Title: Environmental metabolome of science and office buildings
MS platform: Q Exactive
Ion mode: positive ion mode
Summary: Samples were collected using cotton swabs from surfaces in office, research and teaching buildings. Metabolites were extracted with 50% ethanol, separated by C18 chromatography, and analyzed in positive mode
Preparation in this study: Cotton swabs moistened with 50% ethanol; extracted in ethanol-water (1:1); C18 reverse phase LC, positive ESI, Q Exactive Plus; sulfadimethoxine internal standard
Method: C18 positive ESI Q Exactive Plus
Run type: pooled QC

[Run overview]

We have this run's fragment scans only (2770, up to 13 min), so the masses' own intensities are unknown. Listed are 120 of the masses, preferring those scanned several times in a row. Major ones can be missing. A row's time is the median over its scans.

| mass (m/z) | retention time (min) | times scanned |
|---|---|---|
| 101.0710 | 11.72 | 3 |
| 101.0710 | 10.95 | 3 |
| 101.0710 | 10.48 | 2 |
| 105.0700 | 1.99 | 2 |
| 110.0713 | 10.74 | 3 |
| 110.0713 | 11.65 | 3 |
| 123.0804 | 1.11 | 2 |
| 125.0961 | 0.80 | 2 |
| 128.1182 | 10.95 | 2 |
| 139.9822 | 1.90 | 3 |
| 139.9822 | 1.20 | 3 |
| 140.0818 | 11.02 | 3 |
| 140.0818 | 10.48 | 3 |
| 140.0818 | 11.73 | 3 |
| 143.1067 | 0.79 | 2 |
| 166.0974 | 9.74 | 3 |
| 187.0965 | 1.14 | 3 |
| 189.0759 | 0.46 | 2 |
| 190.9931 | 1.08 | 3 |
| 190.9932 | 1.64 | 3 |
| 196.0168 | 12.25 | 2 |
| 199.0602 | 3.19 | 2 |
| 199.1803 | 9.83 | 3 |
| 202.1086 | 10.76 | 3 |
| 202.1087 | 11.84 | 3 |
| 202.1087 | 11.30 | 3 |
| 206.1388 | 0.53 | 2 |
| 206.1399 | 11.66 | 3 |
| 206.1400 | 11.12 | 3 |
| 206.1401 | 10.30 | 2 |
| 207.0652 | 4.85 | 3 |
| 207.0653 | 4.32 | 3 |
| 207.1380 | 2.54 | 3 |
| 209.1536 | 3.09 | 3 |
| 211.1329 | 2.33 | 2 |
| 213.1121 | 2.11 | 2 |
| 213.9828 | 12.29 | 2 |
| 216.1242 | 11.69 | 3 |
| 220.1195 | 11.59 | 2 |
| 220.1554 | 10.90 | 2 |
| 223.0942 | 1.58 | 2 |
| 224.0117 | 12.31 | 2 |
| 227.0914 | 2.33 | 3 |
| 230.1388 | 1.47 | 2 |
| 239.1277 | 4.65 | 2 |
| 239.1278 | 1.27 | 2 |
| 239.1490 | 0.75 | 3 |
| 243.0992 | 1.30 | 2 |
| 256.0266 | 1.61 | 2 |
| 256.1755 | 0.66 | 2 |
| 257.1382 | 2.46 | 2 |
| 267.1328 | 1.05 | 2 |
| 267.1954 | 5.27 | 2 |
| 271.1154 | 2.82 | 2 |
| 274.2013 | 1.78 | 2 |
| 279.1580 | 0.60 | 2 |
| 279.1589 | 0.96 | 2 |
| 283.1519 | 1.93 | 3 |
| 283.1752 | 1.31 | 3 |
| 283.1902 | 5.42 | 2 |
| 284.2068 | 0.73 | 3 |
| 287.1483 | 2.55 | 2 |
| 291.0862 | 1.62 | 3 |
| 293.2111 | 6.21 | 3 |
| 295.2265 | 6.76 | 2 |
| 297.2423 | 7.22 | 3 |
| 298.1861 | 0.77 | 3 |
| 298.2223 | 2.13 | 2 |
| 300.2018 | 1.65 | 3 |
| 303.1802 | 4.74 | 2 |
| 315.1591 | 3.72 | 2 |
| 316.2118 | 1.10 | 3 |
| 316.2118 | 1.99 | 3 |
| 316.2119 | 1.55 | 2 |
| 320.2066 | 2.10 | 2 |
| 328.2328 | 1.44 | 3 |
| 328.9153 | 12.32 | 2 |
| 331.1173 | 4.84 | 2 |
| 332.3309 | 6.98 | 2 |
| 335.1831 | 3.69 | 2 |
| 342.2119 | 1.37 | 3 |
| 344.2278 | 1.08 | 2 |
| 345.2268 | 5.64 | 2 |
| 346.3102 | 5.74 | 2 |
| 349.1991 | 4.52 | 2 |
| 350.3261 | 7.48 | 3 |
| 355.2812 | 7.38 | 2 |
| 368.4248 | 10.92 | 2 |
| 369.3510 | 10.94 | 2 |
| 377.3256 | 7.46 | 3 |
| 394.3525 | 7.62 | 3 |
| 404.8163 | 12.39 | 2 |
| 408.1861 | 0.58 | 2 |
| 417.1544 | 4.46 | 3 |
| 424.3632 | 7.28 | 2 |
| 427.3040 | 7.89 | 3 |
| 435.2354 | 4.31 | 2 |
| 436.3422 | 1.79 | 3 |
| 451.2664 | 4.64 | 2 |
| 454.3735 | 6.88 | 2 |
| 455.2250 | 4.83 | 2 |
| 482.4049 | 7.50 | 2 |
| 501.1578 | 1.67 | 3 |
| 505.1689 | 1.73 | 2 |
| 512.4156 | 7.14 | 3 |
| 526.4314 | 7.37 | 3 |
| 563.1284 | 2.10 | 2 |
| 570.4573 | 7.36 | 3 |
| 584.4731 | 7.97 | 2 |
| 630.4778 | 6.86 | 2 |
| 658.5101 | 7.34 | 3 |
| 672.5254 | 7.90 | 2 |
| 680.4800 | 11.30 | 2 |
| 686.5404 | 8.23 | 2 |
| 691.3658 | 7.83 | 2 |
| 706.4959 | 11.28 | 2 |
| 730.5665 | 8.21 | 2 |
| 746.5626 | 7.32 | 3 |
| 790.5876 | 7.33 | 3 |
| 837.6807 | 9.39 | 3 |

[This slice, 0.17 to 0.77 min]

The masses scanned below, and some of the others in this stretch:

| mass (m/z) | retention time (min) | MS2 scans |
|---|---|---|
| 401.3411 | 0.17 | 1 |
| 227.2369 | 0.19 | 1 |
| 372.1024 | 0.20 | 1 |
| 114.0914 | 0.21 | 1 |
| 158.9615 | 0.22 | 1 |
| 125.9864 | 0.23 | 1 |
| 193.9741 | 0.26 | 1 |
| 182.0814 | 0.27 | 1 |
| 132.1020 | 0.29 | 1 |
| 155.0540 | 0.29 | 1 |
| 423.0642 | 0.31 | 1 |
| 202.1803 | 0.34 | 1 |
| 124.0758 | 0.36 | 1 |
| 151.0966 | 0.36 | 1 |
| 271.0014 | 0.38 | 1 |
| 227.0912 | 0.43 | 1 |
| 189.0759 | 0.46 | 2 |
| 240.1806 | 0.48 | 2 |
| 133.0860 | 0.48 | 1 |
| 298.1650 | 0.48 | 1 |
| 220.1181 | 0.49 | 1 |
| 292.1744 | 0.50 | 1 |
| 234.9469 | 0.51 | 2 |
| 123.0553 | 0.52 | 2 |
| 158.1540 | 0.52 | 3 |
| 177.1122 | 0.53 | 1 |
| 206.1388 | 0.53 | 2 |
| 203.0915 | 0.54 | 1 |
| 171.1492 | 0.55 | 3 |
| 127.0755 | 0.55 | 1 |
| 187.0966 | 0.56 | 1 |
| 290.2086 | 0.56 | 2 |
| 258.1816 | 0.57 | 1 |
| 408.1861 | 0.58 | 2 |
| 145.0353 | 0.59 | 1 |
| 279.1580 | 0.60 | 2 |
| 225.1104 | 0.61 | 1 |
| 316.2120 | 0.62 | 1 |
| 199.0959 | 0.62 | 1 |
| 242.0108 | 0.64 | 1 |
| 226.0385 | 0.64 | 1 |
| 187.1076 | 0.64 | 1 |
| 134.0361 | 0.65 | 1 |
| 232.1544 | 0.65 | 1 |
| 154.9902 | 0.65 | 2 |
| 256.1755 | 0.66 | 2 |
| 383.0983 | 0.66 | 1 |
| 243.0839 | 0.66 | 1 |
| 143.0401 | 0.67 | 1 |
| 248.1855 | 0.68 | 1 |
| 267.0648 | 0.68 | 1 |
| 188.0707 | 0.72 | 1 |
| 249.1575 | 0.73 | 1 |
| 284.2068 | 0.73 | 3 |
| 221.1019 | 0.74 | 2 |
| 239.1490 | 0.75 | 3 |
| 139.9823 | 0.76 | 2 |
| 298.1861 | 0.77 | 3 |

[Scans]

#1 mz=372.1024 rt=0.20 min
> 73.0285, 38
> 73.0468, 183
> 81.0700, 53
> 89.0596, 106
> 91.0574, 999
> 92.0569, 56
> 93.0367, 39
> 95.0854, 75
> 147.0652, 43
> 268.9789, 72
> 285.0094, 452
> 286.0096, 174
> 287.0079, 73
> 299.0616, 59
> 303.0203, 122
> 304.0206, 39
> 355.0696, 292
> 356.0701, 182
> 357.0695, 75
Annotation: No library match. No confident formula. Low-mass fragments fit 95.0854 C7H11+, 89.0596 C4H9O2+, 81.0700 C6H9+.

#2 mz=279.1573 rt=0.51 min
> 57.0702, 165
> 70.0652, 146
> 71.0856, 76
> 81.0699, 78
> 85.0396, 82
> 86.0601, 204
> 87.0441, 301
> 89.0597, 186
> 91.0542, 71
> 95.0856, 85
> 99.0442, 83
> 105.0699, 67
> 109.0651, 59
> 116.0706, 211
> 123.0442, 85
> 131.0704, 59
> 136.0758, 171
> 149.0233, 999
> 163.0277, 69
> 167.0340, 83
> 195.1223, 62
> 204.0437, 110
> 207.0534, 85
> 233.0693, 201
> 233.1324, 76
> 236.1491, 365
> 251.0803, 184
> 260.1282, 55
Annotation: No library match. No confident formula. Low-mass fragments fit 131.0704 C6H11O3+, 123.0442 C7H7O2+, 116.0706 C5H10NO2+, 109.0651 C7H9O+, 105.0699 C8H9+, 99.0442 C5H7O2+, 95.0856 C7H11+, 91.0542 C7H7+, 89.0597 C4H9O2+, 87.0441 C4H7O2+, 86.0601 C4H8NO+, 85.0396 C3H5N2O+, 81.0699 C6H9+, 71.0856 C5H11+, 70.0652 C4H8N+, 57.0702 C4H9+.

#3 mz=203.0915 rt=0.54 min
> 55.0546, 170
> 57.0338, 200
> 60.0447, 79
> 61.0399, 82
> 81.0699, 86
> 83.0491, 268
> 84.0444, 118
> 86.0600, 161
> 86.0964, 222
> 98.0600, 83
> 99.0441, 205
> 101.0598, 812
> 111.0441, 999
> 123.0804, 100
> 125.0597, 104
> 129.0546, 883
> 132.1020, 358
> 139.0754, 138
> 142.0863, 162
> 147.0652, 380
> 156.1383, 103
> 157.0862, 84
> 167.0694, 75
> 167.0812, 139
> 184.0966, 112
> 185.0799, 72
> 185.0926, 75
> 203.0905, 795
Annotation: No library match. No confident formula. Precursor loses CH2O2 + H2O to 139.0754, C6H10O4 to 57.0338. Low-mass fragments fit 157.0862 C8H13O3+, 147.0652 C6H11O4+, 142.0863 C7H12NO2+, 139.0754 C8H11O2+, 129.0546 C6H9O3+, 125.0597 C7H9O2+, 123.0804 C8H11O+, 111.0441 C6H7O2+, 101.0598 C5H9O2+, 99.0441 C5H7O2+, 98.0600 C5H8NO+, 86.0600 C4H8NO+, 84.0444 C4H6NO+, 83.0491 C5H7O+, 81.0699 C6H9+, 60.0447 C2H6NO+, 57.0338 C3H5O+, 55.0546 C4H7+.

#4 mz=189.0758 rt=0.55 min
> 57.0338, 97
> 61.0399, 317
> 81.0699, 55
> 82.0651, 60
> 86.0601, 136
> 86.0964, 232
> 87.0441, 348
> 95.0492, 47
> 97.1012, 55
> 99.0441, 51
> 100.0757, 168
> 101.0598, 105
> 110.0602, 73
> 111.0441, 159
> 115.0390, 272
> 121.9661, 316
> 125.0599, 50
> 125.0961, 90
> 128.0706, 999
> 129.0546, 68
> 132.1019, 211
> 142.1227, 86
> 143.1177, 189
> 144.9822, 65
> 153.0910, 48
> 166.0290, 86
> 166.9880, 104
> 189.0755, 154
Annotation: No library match. No confident formula. Low-mass fragments fit 129.0546 C6H9O3+, 128.0706 C6H10NO2+, 125.0599 C7H9O2+, 115.0390 C5H7O3+, 111.0441 C6H7O2+, 110.0602 C6H8NO+, 101.0598 C5H9O2+, 99.0441 C5H7O2+, 87.0441 C4H7O2+, 86.0601 C4H8NO+, 82.0651 C5H8N+, 81.0699 C6H9+, 57.0338 C3H5O+.

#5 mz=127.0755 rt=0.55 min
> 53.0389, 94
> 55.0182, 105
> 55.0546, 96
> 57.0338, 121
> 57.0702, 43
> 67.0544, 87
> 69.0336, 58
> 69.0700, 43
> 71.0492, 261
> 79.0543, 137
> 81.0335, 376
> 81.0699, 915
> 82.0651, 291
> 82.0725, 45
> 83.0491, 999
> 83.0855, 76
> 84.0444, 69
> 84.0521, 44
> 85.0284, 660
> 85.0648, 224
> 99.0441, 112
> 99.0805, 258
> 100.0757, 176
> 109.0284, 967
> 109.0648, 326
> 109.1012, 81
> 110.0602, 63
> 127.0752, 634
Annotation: Ion C7H11O2+, likely [M+H]+ of C7H10O2; structure open. Confidence 0.80.
Peak assignments: 127.0752 C7H11O2+ (precursor) | 109.0648 C7H9O+ loss of H2O | 99.0805 C6H11O+ loss of CO | 99.0441 C5H7O2+ loss of C2H4 | 85.0648 C5H9O+ loss of C2H2O | 85.0284 C4H5O2+ loss of C3H6 | 83.0855 C6H11+ loss of CO2 | 83.0491 C5H7O+ loss of C2H4O | 81.0699 C6H9+ loss of CH2O2 | 81.0335 C5H5O+ loss of C2H6O | 79.0543 C6H7+ loss of CH4O2 | 71.0492 C4H7O+ loss of C3H4O | 69.0700 C5H9+ loss of C2H2O2 | 69.0336 C4H5O+ loss of C3H6O | 67.0544 C5H7+ loss of C2H4O2 | 57.0702 C4H9+ loss of C3H2O2 | 57.0338 C3H5O+ loss of C4H6O | 55.0546 C4H7+ loss of C3H4O2 | 55.0182 C3H3O+ loss of C4H8O | 53.0389 C4H5+ loss of C3H6O2

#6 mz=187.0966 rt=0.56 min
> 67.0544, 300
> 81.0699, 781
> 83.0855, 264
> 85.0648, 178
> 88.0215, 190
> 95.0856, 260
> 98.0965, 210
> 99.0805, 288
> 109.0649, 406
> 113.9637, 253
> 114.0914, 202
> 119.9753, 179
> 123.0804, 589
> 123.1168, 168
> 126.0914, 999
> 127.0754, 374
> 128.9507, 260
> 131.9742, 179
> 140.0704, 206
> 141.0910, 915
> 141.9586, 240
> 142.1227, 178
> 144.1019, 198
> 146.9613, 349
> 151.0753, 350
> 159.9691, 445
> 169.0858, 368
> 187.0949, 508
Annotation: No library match. No confident formula. Precursor loses H2O to 169.0858, CH2O2 to 141.0910, C2H4O2 to 127.0754, CH2O2 + H2O to 123.0804. Low-mass fragments fit 141.0910 C8H13O2+, 140.0704 C7H10NO2+, 127.0754 C7H11O2+, 126.0914 C7H12NO+, 123.0804 C8H11O+, 114.0914 C6H12NO+, 109.0649 C7H9O+, 99.0805 C6H11O+, 95.0856 C7H11+, 85.0648 C5H9O+, 83.0855 C6H11+, 81.0699 C6H9+, 67.0544 C5H7+.

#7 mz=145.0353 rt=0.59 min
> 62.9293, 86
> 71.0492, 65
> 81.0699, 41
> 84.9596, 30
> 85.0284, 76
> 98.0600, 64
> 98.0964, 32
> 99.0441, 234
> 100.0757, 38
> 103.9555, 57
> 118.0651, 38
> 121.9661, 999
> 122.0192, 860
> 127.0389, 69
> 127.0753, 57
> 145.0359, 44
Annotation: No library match. No confident formula. Low-mass fragments fit 99.0441 C5H7O2+, 85.0284 C4H5O2+, 71.0492 C4H7O+.

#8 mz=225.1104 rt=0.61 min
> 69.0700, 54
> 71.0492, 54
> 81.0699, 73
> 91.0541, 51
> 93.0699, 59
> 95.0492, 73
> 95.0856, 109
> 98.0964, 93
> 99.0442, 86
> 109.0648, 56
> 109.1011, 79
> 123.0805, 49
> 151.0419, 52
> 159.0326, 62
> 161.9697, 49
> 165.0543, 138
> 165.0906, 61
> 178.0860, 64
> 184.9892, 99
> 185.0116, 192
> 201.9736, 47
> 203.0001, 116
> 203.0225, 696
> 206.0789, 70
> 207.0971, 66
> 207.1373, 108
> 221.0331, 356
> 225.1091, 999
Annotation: Tentative composition C10H18NaO4+. A better scan would help confirm this.

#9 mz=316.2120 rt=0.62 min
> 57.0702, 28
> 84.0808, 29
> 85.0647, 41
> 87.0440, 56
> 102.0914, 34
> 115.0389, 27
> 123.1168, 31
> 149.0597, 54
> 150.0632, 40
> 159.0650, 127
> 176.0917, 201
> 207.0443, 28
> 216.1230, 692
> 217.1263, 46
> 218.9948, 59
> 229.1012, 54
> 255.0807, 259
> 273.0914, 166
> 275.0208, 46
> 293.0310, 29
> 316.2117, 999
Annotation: Ion C16H30NO5+, likely [M+H]+ of C16H29NO5; structure open. Confidence 0.82.
Peak assignments: 316.2117 C16H30NO5+ (precursor) | 216.1230 C10H18NO4+ loss of C6H12O | 176.0917 C7H14NO4+ loss of C9H16O | 159.0650 C7H11O4+ loss of C9H19NO | 149.0597 C9H9O2+ | 123.1168 C9H15+ loss of C7H15NO5 | 102.0914 C5H12NO+ | 87.0440 C4H7O2+ | 85.0647 C5H9O+ | 84.0808 C5H10N+ | 57.0702 C4H9+
Possible structures for C16H29NO5 [M+H]+ (probability): COC(=O)CCC(=O)OCCN1C(C)(C)CC(O)CC1(C)C (43%) | C=C(CC(=O)OC)OOCCN1C(C)(C)CC(O)CC1(C)C (13%) | COC(=O)CCC(=O)OCCN1C(C)(C)CCC(O)C1(C)C (3%) | something else (41%)

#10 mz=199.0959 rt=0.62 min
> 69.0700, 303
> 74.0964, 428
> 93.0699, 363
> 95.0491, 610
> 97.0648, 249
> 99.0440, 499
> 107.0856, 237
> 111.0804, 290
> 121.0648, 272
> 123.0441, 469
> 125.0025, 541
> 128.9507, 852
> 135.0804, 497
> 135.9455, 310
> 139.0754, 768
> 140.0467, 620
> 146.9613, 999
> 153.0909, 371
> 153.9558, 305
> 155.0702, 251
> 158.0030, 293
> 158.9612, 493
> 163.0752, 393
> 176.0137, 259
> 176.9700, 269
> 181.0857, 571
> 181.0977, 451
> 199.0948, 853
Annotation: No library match. No confident formula. Precursor loses H2O to 181.0857, 2 H2O to 163.0752, C2H4O2 to 139.0754, CH2O2 + H2O to 135.0804. Low-mass fragments fit 155.0702 C8H11O3+, 139.0754 C8H11O2+, 135.0804 C9H11O+, 123.0441 C7H7O2+, 121.0648 C8H9O+, 111.0804 C7H11O+, 107.0856 C8H11+, 99.0440 C5H7O2+, 97.0648 C6H9O+, 95.0491 C6H7O+, 93.0699 C7H9+, 69.0700 C5H9+.

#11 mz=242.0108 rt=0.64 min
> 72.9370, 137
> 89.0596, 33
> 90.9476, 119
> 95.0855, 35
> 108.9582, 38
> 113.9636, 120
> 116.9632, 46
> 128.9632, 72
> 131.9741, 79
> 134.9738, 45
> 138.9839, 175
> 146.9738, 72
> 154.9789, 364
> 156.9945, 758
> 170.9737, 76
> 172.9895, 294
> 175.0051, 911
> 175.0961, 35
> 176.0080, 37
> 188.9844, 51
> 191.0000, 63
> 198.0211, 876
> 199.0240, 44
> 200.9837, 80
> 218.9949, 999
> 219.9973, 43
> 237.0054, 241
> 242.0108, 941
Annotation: Probably not a sample metabolite as such: iron adduct ion, FeC8H12NO4+. Confidence 0.91.

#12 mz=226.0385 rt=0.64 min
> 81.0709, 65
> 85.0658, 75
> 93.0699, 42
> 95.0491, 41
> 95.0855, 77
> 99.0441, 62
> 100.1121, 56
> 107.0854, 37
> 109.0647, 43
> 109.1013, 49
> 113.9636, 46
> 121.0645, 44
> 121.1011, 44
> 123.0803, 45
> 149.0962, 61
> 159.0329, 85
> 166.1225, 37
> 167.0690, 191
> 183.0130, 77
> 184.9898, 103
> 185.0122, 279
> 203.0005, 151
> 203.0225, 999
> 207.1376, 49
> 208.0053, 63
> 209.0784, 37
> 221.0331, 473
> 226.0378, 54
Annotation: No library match. No confident formula. Low-mass fragments fit 99.0441 C5H7O2+.

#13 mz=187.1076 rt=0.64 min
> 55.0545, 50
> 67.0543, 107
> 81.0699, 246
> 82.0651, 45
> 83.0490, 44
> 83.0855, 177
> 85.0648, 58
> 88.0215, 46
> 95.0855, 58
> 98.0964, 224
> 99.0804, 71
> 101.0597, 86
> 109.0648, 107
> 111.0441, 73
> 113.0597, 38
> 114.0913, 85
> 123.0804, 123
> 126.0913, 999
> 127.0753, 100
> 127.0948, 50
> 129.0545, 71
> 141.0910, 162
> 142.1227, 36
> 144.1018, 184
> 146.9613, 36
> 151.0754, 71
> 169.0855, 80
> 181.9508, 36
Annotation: Ion C8H15N2O3+, likely [M+H]+ of C8H14N2O3; structure open. Confidence 0.79.
Peak assignments: 144.1018 C7H14NO2+ loss of HNCO | 129.0545 C6H9O3+ loss of C2H6N2 | 127.0753 C7H11O2+ loss of CH4N2O | 126.0913 C7H12NO+ loss of CH3NO2 | 114.0913 C6H12NO+ loss of C2H3NO2 | 111.0441 C6H7O2+ loss of C2H8N2O | 109.0648 C7H9O+ loss of CH6N2O2 | 101.0597 C5H9O2+ loss of C3H6N2O | 99.0804 C6H11O+ loss of C2H4N2O2 | 98.0964 C6H12N+ loss of C2H3NO3 | 95.0855 C7H11+ loss of CH4N2O3 | 85.0648 C5H9O+ loss of C3H6N2O2 | 83.0855 C6H11+ loss of C2H4N2O3 | 83.0490 C5H7O+ loss of C3H8N2O2 | 82.0651 C5H8N+ loss of C3H7NO3 | 81.0699 C6H9+ loss of C2H6N2O3 | 67.0543 C5H7+ loss of C3H8N2O3 | 55.0545 C4H7+ loss of C4H8N2O3

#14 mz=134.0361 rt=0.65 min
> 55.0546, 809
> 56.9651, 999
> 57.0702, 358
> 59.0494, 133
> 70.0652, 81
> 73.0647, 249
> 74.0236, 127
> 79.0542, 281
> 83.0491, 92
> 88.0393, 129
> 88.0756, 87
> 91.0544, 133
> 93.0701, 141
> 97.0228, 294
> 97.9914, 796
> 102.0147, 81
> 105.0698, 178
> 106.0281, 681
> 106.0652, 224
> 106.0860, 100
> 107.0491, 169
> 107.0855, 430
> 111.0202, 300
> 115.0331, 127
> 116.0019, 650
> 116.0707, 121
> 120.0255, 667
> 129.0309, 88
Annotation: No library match. No confident formula. Low-mass fragments fit 83.0491 C5H7O+, 73.0647 C4H9O+, 70.0652 C4H8N+, 59.0494 C3H7O+, 57.0702 C4H9+, 55.0546 C4H7+.

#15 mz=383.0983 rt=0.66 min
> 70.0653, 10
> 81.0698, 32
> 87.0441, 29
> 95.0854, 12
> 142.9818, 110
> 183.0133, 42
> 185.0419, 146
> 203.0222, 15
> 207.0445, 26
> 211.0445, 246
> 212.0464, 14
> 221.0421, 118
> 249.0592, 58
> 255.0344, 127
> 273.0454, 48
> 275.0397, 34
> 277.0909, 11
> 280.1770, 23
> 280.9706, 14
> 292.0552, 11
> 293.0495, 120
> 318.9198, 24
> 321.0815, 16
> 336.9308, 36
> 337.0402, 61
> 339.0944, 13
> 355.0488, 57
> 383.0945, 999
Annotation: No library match. No confident formula. Low-mass fragments fit 87.0441 C4H7O2+, 81.0698 C6H9+.

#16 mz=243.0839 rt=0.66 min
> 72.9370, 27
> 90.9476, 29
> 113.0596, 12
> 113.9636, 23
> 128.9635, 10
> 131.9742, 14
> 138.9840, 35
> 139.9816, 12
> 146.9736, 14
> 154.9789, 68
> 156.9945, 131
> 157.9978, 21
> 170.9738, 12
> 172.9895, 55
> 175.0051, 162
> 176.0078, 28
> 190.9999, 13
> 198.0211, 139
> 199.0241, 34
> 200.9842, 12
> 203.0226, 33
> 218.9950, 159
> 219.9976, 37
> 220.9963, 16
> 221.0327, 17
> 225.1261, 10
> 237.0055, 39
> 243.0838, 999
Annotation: Ion formula C9H16NaO6+; adduct and structure open. This ion alone may not settle the call.

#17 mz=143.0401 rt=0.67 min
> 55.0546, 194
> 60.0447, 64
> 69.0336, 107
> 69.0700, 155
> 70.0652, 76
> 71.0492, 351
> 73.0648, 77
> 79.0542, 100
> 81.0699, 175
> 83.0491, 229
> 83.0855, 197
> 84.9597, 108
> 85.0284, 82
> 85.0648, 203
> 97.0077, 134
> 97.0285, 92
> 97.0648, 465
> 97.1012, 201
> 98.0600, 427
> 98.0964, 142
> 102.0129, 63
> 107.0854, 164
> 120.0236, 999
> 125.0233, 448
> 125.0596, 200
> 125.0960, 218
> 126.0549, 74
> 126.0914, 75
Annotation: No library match. No confident formula. Low-mass fragments fit 98.0600 C5H8NO+, 97.0648 C6H9O+, 83.0491 C5H7O+, 81.0699 C6H9+, 79.0542 C6H7+, 71.0492 C4H7O+, 70.0652 C4H8N+, 69.0700 C5H9+, 69.0336 C4H5O+.

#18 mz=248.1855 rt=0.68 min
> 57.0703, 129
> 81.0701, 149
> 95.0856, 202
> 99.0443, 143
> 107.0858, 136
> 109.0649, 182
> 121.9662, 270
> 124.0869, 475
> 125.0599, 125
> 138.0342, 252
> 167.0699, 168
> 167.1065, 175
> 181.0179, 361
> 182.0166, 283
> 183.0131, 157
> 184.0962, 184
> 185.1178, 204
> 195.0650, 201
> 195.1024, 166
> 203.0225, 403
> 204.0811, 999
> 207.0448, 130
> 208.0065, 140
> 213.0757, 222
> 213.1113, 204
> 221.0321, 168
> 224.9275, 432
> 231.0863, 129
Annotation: Tentative composition C12H26NO4+. Some main peaks are unassigned, so the spectrum may be mixed.

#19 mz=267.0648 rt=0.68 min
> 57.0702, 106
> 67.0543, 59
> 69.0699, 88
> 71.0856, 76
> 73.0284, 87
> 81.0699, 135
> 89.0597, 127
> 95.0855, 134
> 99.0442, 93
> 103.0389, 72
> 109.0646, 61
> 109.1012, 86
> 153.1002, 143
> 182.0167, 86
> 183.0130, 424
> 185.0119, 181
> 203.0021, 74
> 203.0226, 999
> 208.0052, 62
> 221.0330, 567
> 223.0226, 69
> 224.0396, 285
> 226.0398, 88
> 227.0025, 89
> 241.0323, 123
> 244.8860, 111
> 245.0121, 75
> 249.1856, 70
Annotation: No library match. No confident formula. Low-mass fragments fit 109.0646 C7H9O+, 103.0389 C4H7O3+, 99.0442 C5H7O2+, 95.0855 C7H11+, 89.0597 C4H9O2+, 81.0699 C6H9+, 73.0284 C3H5O2+, 71.0856 C5H11+, 69.0699 C5H9+, 67.0543 C5H7+, 57.0702 C4H9+.

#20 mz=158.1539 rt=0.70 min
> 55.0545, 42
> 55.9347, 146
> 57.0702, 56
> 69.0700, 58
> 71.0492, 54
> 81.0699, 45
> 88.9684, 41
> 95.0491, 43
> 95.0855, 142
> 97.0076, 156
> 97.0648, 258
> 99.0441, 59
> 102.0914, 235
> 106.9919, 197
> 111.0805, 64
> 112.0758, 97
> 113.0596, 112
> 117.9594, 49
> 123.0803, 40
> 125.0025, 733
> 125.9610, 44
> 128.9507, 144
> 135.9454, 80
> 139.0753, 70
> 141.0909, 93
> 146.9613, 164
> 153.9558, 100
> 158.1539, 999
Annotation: Tentative composition C9H20NO+. Some main peaks are unassigned, so the spectrum may be mixed.

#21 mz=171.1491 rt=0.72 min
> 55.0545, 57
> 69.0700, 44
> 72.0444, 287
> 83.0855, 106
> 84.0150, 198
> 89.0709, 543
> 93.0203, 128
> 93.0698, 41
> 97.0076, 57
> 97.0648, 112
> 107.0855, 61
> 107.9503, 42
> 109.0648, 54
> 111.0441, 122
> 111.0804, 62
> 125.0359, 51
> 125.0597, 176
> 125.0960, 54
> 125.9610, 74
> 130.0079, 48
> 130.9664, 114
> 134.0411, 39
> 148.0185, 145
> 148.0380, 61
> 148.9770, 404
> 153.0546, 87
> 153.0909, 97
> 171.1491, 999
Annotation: [M+H]+ of C9H18N2O; a weak lead is 3-Cyclohexyl-1,1-dimethylurea, CN(C)C(=O)NC1CCCCC1 or something close to it.

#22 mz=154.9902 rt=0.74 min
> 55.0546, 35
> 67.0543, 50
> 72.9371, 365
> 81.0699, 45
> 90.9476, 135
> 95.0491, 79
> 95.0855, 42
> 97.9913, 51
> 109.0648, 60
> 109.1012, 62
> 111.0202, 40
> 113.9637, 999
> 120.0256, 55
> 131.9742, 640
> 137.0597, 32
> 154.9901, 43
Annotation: Reads as inorganic or metal-containing ion. Confidence 0.80.

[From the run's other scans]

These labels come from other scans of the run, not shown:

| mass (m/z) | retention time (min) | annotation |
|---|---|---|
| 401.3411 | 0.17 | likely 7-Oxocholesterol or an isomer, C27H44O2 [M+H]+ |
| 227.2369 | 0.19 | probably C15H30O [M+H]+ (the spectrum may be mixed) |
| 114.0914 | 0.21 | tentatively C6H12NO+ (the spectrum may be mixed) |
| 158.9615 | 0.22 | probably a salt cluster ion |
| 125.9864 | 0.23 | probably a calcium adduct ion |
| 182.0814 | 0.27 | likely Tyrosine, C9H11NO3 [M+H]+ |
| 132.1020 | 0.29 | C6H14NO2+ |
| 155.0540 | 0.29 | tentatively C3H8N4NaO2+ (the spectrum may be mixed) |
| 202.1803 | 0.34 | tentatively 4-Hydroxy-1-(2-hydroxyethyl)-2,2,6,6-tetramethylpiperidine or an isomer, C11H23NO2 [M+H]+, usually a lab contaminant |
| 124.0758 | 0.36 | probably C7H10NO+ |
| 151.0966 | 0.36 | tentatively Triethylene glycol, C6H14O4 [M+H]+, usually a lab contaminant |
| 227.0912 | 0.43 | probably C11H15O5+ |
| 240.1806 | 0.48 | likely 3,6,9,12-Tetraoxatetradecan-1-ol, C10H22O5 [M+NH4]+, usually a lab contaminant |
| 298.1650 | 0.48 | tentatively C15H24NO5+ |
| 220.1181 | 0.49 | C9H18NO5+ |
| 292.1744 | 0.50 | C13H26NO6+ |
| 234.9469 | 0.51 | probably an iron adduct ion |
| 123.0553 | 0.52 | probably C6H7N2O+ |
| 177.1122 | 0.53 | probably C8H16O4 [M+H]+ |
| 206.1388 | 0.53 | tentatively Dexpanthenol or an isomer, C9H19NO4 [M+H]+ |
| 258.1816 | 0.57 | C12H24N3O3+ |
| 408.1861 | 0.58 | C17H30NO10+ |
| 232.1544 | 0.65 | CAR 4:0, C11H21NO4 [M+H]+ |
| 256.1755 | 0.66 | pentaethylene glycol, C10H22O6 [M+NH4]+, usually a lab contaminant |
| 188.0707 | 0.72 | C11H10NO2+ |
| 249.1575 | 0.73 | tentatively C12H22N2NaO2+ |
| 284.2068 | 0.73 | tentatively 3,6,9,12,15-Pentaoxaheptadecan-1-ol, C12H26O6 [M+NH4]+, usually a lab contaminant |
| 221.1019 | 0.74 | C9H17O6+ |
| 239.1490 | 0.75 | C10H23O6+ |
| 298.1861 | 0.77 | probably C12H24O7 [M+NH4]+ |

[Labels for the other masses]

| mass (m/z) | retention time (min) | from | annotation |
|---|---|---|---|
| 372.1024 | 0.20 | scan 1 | unlabelled |
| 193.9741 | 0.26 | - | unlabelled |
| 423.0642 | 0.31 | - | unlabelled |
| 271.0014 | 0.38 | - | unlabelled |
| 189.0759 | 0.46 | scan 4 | unlabelled |
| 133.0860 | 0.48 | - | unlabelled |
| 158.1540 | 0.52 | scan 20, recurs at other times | tentatively C9H20NO+ (the spectrum may be mixed) (perhaps background, or a peak's tail) |
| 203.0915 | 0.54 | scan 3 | unlabelled |
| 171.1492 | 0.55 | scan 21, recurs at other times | tentatively 3-Cyclohexyl-1,1-dimethylurea or an isomer, C9H18N2O [M+H]+ (perhaps background, or a peak's tail) |
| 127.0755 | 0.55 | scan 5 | probably C7H10O2 [M+H]+ |
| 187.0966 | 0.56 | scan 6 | unlabelled |
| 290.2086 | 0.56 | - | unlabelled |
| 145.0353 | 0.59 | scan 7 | unlabelled |
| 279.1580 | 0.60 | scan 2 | unlabelled |
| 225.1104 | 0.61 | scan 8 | tentatively C10H18NaO4+ |
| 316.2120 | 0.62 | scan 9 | probably C16H29NO5 [M+H]+ |
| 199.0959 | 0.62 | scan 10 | unlabelled |
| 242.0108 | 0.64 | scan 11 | probably an iron adduct ion |
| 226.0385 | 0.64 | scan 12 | unlabelled |
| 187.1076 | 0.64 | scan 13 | probably C8H14N2O3 [M+H]+ |
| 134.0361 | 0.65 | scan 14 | unlabelled |
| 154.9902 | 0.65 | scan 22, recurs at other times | probably an inorganic or metal-containing ion (perhaps background, or a peak's tail) |
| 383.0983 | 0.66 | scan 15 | unlabelled |
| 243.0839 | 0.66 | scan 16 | probably C9H16NaO6+ |
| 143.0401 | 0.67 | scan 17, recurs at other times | unlabelled (perhaps background, or a peak's tail) |
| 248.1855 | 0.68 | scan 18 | tentatively C12H26NO4+ (the spectrum may be mixed) |
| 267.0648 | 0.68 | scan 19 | unlabelled |
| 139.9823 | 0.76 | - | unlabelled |